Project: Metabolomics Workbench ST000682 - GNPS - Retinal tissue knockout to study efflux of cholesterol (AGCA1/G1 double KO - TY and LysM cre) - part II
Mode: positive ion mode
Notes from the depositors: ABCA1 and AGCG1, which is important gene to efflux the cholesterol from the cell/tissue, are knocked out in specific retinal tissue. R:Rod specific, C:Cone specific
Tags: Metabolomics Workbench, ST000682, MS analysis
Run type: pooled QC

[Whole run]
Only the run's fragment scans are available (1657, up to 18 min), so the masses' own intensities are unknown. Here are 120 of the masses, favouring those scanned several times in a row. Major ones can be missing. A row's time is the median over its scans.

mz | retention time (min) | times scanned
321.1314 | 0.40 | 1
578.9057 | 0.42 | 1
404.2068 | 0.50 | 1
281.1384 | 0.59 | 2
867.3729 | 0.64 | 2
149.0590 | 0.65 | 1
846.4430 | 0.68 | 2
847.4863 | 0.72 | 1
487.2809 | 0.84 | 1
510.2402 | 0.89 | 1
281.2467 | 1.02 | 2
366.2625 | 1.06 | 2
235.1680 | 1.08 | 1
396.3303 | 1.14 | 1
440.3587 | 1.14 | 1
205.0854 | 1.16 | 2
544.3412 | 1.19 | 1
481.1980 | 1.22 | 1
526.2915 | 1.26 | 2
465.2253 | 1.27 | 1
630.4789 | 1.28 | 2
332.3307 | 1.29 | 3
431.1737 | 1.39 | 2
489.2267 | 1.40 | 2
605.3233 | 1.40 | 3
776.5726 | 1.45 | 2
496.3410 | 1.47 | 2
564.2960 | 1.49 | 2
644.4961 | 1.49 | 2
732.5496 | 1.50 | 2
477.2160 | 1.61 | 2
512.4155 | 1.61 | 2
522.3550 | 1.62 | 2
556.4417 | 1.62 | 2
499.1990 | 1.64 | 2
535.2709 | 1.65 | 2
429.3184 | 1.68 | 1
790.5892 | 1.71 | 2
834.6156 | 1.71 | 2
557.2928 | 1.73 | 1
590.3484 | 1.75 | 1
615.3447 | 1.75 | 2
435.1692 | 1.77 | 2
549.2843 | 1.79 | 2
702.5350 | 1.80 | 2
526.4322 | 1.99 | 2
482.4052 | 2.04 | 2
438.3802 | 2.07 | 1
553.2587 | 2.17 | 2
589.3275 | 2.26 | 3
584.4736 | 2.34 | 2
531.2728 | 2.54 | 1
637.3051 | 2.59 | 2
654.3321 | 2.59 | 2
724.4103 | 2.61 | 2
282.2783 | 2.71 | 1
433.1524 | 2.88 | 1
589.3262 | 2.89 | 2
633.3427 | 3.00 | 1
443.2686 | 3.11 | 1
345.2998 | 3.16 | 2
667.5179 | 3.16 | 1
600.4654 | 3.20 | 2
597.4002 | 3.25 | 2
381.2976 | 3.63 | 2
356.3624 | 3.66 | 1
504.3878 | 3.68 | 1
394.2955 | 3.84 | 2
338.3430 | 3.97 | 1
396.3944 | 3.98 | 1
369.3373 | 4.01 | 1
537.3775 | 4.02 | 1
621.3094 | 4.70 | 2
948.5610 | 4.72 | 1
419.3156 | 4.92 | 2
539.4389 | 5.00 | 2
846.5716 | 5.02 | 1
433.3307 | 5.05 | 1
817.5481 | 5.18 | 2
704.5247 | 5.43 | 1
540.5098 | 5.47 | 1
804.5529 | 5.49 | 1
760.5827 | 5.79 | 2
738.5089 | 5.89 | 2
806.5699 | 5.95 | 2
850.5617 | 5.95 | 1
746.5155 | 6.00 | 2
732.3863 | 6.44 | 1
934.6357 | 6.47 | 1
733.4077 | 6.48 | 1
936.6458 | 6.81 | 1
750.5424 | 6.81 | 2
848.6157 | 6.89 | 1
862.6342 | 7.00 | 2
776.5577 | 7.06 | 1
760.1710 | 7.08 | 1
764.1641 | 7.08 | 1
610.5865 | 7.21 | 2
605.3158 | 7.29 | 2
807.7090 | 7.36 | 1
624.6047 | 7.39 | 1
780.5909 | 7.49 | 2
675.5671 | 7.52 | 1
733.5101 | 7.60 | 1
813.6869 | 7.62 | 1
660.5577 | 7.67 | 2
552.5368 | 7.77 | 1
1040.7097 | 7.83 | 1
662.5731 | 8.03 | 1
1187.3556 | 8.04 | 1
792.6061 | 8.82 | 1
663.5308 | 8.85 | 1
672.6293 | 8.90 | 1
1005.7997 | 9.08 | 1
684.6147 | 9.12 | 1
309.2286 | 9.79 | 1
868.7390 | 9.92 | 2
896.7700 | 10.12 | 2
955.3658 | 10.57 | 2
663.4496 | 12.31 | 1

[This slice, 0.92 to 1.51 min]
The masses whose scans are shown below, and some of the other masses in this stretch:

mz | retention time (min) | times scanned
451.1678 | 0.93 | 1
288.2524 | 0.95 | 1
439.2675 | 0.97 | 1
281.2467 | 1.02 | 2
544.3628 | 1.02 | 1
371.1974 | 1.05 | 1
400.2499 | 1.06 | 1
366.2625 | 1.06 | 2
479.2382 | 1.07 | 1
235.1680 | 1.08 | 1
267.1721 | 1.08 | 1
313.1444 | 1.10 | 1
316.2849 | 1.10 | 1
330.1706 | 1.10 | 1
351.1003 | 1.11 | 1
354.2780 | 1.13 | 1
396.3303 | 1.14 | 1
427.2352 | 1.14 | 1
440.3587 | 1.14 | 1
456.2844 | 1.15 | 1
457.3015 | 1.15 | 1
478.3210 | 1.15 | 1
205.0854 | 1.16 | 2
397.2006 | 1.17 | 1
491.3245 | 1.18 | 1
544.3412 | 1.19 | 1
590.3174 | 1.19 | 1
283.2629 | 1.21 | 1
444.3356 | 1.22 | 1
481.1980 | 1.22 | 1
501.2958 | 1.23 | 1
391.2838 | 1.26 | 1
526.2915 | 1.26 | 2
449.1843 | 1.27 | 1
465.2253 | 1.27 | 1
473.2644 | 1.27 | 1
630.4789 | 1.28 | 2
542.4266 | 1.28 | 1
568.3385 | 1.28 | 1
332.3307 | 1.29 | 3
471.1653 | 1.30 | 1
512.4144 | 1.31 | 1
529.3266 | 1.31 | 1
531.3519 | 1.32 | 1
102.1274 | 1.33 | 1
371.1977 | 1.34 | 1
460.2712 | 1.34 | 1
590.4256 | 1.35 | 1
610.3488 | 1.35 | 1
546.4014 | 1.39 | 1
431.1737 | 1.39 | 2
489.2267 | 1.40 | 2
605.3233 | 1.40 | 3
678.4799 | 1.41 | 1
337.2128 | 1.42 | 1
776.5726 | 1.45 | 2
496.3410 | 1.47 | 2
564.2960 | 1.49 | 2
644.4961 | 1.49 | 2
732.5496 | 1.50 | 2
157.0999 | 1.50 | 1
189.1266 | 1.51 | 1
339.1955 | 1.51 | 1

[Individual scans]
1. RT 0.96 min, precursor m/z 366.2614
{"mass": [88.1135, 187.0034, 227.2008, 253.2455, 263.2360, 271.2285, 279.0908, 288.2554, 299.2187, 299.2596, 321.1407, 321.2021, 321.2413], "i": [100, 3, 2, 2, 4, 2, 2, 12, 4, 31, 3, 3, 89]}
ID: Ion formula probably C21H36NO4+. A better scan would help confirm this. Estimated probability 0.75.
Peak formulas, by exact mass: 299.2596 C18H35O3+ (loss of C3HNO); 321.2413 C20H33O3+ (loss of CH3NO)

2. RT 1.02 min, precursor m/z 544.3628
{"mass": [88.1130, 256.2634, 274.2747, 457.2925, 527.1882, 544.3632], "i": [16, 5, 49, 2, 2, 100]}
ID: Small ions: 88.1130 C5H14N+. Tentative formulas, best first: C32H50NO6+, score 0.42.

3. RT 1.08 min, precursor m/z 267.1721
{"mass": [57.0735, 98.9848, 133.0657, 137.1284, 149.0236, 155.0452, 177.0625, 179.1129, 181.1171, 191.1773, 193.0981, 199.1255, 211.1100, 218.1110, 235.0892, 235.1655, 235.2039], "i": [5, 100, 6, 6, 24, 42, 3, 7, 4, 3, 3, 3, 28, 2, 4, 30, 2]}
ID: [M+H]+ of C12H27O4P, probably Tributyl phosphate, CCCCOP(=O)(OCCCC)OCCCC. Estimated probability 0.82. Class: Organic phosphoric acids and derivatives. A better scan would help confirm this.
Peak formulas, by exact mass: 98.9848 H4O4P+; 211.1100 C8H20O4P+ (*OP(=O)(OCCCC)OCCCC)
Ranked candidates for C12H27O4P [M+H]+: Tributyl phosphate, CCCCOP(=O)(OCCCC)OCCCC, p=0.82; other, p=0.18

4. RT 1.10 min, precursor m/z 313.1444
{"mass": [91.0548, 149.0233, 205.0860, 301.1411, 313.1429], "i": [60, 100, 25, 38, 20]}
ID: Likely Benzyl butyl phthalate, CCCCOC(=O)c1ccccc1C(=O)OCc1ccccc1 or a close isomer (C19H20O4, [M+H]+). Estimated probability 0.80. Class: Benzene and substituted derivatives.
Peak formulas, by exact mass: 91.0548 C7H7+; 149.0233 C8H5O3+; 205.0860 C12H13O3+; 313.1429 C19H21O4+ (precursor)
Ranked candidates for C19H20O4 [M+H]+: Benzyl butyl phthalate, CCCCOC(=O)c1ccccc1C(=O)OCc1ccccc1, p=0.44; other, p=0.56

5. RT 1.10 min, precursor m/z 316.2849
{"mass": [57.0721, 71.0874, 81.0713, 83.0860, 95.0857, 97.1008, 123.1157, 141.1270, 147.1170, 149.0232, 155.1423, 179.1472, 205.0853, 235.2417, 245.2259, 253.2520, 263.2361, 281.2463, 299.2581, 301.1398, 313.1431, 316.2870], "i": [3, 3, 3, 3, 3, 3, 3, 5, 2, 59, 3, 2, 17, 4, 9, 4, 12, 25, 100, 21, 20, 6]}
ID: C18H38NO3+; most likely C18H34O3 as [M+NH4]+. No structure assigned. Estimated probability 0.96.
Peak formulas, by exact mass: 141.1270 C9H17O+; 245.2259 C18H29+; 253.2520 C17H33O+ (loss of CH5NO2); 263.2361 C18H31O+ (loss of 2 H2O + NH3); 281.2463 C18H33O2+ (loss of H2O + NH3); 299.2581 C18H35O3+ (loss of NH3); 316.2870 C18H38NO3+ (precursor)
Ranked candidates for C18H34O3 [M+NH4]+: 10-Oxooctadecanoic acid, CCCCCCCCC(=O)CCCCCCCCC(=O)O, p=0.11; FA 18:1+1O, CCCCCCCCC1OC1CCCCCCCC(=O)O, p=0.11; 9-Oxooctadecanoic acid, CCCCCCCCCC(=O)CCCCCCCC(=O)O, p=0.10; 12-Oxooctadecanoic acid, CCCCCCC(=O)CCCCCCCCCCC(=O)O, p=0.04; 11-Oxooctadecanoic acid, CCCCCCCC(=O)CCCCCCCCCC(=O)O, p=0.04; other, p=0.60

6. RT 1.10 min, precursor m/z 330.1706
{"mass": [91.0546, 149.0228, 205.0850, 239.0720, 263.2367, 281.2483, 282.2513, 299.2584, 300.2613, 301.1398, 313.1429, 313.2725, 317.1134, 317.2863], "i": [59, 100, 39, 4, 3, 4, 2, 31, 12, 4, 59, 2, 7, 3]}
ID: Appears at about the same time as scan 4, and together they fit one molecule, C19H20O4, as [M+H]+ there and [M+NH4]+ here. Benzyl butyl phthalate, CCCCOC(=O)c1ccccc1C(=O)OCc1ccccc1 or a close isomer (C19H20O4, [M+NH4]+). Estimated probability 0.97. Class: Benzene and substituted derivatives.
Peak formulas, by exact mass: 91.0546 C7H7+; 149.0228 C8H5O3+; 205.0850 C12H13O3+; 313.1429 C19H21O4+ (loss of NH3)

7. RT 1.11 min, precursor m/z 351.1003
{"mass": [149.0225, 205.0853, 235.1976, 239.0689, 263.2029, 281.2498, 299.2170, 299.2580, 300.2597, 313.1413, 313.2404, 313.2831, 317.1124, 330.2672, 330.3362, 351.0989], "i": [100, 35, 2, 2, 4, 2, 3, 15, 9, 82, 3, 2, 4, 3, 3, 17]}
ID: Appears at about the same time as scan 4, and together they fit one molecule, C19H20O4, as [M+H]+ there and [M+K]+ here. Tentatively Benzyl butyl phthalate, CCCCOC(=O)c1ccccc1C(=O)OCc1ccccc1 or a related isomer (C19H20O4, [M+K]+). Another ion of the same compound would help confirm this. Estimated probability 0.65.
Peak formulas, by exact mass: 149.0225 C8H5O3+; 205.0853 C12H13O3+; 351.0989 C19H20KO4+ (precursor)

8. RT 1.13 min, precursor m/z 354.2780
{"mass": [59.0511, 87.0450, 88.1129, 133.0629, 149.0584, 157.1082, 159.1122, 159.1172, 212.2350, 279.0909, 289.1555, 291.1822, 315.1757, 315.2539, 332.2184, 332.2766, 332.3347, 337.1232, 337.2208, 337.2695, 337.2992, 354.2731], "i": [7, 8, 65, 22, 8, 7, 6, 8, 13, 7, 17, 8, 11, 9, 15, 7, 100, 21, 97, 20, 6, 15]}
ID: Small ions: 159.1172 C12H15+, 88.1129 C5H14N+, 87.0450 C4H7O2+.

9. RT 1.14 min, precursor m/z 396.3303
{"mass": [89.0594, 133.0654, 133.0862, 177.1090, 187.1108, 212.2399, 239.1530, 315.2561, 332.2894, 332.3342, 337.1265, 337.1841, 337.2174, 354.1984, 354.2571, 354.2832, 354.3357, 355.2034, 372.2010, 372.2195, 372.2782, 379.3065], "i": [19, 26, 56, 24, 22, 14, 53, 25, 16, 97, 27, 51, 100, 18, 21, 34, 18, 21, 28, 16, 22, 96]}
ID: Losses from the precursor: C3H6 to 354.2832. Small ions: 89.0594 C4H9O2+. Often a marker: 89.0594 (polyethylene glycol unit); isomers are possible.

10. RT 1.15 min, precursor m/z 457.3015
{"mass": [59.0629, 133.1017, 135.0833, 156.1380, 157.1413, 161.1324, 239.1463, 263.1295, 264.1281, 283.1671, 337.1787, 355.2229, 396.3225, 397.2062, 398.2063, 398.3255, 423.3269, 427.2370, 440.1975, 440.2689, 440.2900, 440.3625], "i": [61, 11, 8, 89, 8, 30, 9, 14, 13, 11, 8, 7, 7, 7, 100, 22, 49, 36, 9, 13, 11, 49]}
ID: Small ions: 161.1324 C12H17+, 133.1017 C10H13+.

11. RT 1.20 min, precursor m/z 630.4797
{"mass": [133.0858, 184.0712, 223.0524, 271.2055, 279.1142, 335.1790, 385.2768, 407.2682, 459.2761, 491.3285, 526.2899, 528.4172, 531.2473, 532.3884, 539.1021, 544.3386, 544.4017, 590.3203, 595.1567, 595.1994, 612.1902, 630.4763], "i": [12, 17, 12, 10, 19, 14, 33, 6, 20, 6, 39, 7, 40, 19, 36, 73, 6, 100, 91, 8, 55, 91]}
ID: Ion formula probably C31H68NO11+. The call may need more than this one scan. Some main peaks are unassigned, so the spectrum may be mixed.

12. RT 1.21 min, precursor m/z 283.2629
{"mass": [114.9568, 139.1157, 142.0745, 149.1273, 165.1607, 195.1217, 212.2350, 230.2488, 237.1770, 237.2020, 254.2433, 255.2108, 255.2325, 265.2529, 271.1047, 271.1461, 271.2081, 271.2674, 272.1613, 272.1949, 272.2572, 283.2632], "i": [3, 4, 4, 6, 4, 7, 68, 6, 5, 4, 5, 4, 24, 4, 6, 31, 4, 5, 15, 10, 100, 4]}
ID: Ion formula probably C18H35O2+. Some main peaks are unassigned, so the spectrum may be mixed.

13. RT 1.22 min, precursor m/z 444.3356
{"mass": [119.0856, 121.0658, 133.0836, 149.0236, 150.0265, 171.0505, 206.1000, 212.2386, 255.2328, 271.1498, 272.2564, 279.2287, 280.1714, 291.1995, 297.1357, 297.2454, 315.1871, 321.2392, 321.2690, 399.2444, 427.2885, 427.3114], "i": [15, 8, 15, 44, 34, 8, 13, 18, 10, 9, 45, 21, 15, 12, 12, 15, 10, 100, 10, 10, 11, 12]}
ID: Losses from the precursor: NH3 to 427.3114. Small ions: 121.0658 C8H9O+, 119.0856 C9H11+.

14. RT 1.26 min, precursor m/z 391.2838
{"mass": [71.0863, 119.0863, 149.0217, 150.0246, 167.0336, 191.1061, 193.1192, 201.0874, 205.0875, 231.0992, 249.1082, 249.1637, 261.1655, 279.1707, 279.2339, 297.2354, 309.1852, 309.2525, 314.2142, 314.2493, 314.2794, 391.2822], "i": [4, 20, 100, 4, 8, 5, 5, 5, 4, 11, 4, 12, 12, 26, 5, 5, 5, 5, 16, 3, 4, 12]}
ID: C24H39O4+; most likely C24H38O4 as [M+H]+. No structure assigned. Some main peaks are unassigned, so the spectrum may be mixed.

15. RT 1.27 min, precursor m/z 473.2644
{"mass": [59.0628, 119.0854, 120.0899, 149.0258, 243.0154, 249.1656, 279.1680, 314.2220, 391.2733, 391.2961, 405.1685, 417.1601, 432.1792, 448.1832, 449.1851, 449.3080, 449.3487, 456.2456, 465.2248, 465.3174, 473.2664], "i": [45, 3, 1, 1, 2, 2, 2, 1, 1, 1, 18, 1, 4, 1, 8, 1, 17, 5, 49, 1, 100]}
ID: Ion formula probably C24H42O7P+. May be an in-source fragment. Some main peaks are unassigned, so the spectrum may be mixed.

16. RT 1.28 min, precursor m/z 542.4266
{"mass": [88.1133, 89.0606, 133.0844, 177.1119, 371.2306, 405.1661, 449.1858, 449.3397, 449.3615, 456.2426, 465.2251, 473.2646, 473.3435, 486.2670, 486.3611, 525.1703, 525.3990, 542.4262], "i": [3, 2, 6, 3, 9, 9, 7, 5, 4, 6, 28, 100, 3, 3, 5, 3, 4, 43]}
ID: Ion formula probably C27H60NO9+. The call may need more than this one scan. Some main peaks are unassigned, so the spectrum may be mixed.

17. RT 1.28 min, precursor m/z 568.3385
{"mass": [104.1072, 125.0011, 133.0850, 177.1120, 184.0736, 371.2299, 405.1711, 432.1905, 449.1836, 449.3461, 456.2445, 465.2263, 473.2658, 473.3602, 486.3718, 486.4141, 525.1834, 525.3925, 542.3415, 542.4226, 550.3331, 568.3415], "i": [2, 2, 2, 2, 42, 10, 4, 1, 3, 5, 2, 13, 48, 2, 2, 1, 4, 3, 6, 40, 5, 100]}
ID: [M+H]+ of LPC 22:6, C30H50NO7P (rule-based lipid annotation). The chain is known only by its carbons and double bonds.
Peak formulas, by exact mass: 184.0736 C5H15NO4P+; 465.2263 C24H36NO6P+•; 473.2658 C24H42O7P+ (loss of C6H9N); 542.3415 C29H51O7P+•; 550.3331 C30H49NO6P+ (loss of H2O); 568.3415 C30H51NO7P+ (precursor)

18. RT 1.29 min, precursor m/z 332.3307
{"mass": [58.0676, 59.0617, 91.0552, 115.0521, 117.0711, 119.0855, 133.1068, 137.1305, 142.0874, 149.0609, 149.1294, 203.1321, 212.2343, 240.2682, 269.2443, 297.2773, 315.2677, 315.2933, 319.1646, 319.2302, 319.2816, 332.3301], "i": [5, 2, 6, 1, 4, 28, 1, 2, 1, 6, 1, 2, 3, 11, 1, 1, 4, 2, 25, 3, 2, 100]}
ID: C23H42N+; most likely C23H42N as [M]+. No structure assigned. Estimated probability 0.76. Class: Benzene and substituted derivatives.
Peak formulas, by exact mass: 91.0552 C7H7+; 117.0711 C9H9+; 119.0855 C9H11+; 240.2682 C16H34N+ (loss of C7H8); 332.3301 C23H42N+ (precursor)

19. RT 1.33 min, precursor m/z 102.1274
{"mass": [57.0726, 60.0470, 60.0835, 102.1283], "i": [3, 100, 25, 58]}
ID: Ion formula probably C6H16N+. Some main peaks are unassigned, so the spectrum may be mixed.

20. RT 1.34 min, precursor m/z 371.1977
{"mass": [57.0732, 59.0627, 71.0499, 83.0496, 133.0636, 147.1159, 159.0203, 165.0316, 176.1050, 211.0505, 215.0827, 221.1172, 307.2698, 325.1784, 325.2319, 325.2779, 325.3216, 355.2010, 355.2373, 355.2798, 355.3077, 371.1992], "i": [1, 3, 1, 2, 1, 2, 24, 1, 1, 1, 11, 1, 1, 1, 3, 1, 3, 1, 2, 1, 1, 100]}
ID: Tentative formulas, best first: C21H27N2O4+, score 0.20.

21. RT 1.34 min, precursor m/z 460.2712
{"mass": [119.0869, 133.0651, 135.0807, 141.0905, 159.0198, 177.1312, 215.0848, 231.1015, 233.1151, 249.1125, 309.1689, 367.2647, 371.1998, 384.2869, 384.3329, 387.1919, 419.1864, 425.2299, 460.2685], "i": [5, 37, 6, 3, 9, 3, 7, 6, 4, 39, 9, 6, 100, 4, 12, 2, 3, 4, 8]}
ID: Ion formula probably C26H38NO6+. Estimated probability 0.65.
Peak formulas, by exact mass: 119.0869 C9H11+; 133.0651 C9H9O+; 135.0807 C9H11O+; 215.0848 C17H11+; 231.1015 C14H15O3+; 249.1125 C14H17O4+; 309.1689 C17H25O5+; 367.2647 C25H35O2+ (loss of CH3NO4); 371.1998 C26H27O2+; 460.2685 C26H38NO6+ (precursor)

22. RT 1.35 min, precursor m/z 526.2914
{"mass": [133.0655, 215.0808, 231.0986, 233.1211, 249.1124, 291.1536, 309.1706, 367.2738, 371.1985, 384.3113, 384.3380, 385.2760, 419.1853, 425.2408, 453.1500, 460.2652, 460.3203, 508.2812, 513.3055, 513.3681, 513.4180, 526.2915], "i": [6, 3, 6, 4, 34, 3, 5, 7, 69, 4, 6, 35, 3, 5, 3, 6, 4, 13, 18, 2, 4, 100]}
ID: Ion formula probably C29H40N3O6+. Estimated probability 0.57.
Peak formulas, by exact mass: 133.0655 C9H9O+; 231.0986 C9H15N2O5+; 249.1124 C14H17O4+; 309.1706 C17H25O5+; 367.2738 C24H35N2O+; 371.1985 C21H27N2O4+; 385.2760 C25H37O3+; 508.2812 C29H38N3O5+ (loss of H2O); 526.2915 C29H40N3O6+ (precursor)

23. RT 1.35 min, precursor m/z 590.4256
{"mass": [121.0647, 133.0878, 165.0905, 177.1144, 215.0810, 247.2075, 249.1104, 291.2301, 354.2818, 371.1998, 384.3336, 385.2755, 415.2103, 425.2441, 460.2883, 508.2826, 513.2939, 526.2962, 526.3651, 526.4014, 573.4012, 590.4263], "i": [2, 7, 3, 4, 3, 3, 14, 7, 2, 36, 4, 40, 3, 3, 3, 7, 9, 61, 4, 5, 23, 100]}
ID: Ion formula probably C31H60NO9+. A better scan would help confirm this. Some main peaks are unassigned, so the spectrum may be mixed.

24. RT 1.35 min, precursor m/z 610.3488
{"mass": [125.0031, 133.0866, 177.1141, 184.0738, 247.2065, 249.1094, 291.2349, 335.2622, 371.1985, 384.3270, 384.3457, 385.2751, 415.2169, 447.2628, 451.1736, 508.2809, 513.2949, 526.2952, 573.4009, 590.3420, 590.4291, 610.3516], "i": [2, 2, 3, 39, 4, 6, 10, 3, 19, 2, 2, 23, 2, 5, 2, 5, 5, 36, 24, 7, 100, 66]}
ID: Ion formula probably C32H53NO8P+. A better scan would help confirm this.

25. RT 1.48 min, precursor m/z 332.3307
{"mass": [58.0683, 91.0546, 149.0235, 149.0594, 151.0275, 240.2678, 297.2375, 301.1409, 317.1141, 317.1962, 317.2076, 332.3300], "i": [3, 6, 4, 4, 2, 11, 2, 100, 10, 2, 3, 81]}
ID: Ion formula probably C23H42N+. A better scan would help confirm this. Some main peaks are unassigned, so the spectrum may be mixed.

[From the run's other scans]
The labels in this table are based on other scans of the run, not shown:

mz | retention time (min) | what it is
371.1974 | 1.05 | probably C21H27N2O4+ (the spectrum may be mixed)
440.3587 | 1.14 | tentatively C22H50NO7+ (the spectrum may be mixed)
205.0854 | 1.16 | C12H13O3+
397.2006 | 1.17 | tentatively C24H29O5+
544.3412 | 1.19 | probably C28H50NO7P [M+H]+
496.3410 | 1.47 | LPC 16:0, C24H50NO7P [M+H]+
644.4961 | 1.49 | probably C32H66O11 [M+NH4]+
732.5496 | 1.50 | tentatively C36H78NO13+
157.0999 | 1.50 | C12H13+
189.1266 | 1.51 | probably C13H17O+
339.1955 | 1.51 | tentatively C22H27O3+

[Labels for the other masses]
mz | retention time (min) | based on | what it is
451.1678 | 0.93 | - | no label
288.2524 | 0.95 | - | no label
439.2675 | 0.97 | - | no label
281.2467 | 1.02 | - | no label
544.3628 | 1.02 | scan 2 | no label
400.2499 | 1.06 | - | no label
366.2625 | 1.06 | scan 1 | tentatively C21H36NO4+
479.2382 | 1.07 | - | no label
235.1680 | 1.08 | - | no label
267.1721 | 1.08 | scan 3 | likely Tributyl phosphate, C12H27O4P [M+H]+, usually a lab contaminant
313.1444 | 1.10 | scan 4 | likely Benzyl butyl phthalate or an isomer, C19H20O4 [M+H]+, usually a lab contaminant
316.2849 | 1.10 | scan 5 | probably C18H34O3 [M+NH4]+
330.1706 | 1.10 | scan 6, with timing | probably [M+NH4]+ of the molecule that gives 313.1444 (likely Benzyl butyl phthalate or an isomer), usually a lab contaminant
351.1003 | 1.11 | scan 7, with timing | probably [M+K]+ of the molecule that gives 313.1444 (likely Benzyl butyl phthalate or an isomer), usually a lab contaminant
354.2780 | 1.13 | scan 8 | no label
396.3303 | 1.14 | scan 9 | no label
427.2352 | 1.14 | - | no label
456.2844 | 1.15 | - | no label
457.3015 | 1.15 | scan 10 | no label
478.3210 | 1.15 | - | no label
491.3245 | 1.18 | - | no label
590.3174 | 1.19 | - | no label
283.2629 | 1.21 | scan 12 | tentatively C18H35O2+ (the spectrum may be mixed)
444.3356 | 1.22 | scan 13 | no label
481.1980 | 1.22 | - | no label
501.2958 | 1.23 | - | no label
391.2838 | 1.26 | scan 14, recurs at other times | probably C24H38O4 [M+H]+ (the spectrum may be mixed) (perhaps background, or a peak's tail)
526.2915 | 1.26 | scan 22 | tentatively C29H40N3O6+
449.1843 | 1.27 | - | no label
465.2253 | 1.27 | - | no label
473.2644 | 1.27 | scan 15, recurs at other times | tentatively C24H42O7P+ (the spectrum may be mixed) (perhaps background, or a peak's tail)
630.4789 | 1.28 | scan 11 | tentatively C31H68NO11+ (the spectrum may be mixed), in a PEG-type series, so probably a contaminant
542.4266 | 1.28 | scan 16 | tentatively C27H60NO9+ (the spectrum may be mixed), in a PEG-type series, so probably a contaminant
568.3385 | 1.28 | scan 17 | LPC 22:6, C30H50NO7P [M+H]+
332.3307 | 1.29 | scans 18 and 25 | probably C23H42N [M]+
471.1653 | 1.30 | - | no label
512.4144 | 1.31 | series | probably a PEG-type polymer or detergent, in a series with steps of C2H4O
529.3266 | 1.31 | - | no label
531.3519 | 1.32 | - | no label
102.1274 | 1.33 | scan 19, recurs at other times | tentatively C6H16N+ (the spectrum may be mixed) (perhaps background, or a peak's tail)
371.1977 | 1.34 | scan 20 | no label
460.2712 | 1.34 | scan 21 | tentatively C26H38NO6+
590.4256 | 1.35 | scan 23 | tentatively C31H60NO9+ (the spectrum may be mixed), in a PEG-type series, so probably a contaminant
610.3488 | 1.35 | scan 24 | tentatively C32H53NO8P+
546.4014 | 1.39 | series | probably a PEG-type polymer or detergent, in a series with steps of C2H4O
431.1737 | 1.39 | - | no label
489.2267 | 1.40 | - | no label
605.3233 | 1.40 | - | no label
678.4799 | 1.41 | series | probably a PEG-type polymer or detergent, in a series with steps of C2H4O
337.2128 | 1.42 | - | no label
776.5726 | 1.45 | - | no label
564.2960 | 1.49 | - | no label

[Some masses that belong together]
- At 1.10 min, 3 masses probably come from one molecule, likely Benzyl butyl phthalate or an isomer (C19H20O4), usually a lab contaminant: 313.1444 [M+H]+, 330.1706 [M+NH4]+ and 351.1003 [M+K]+.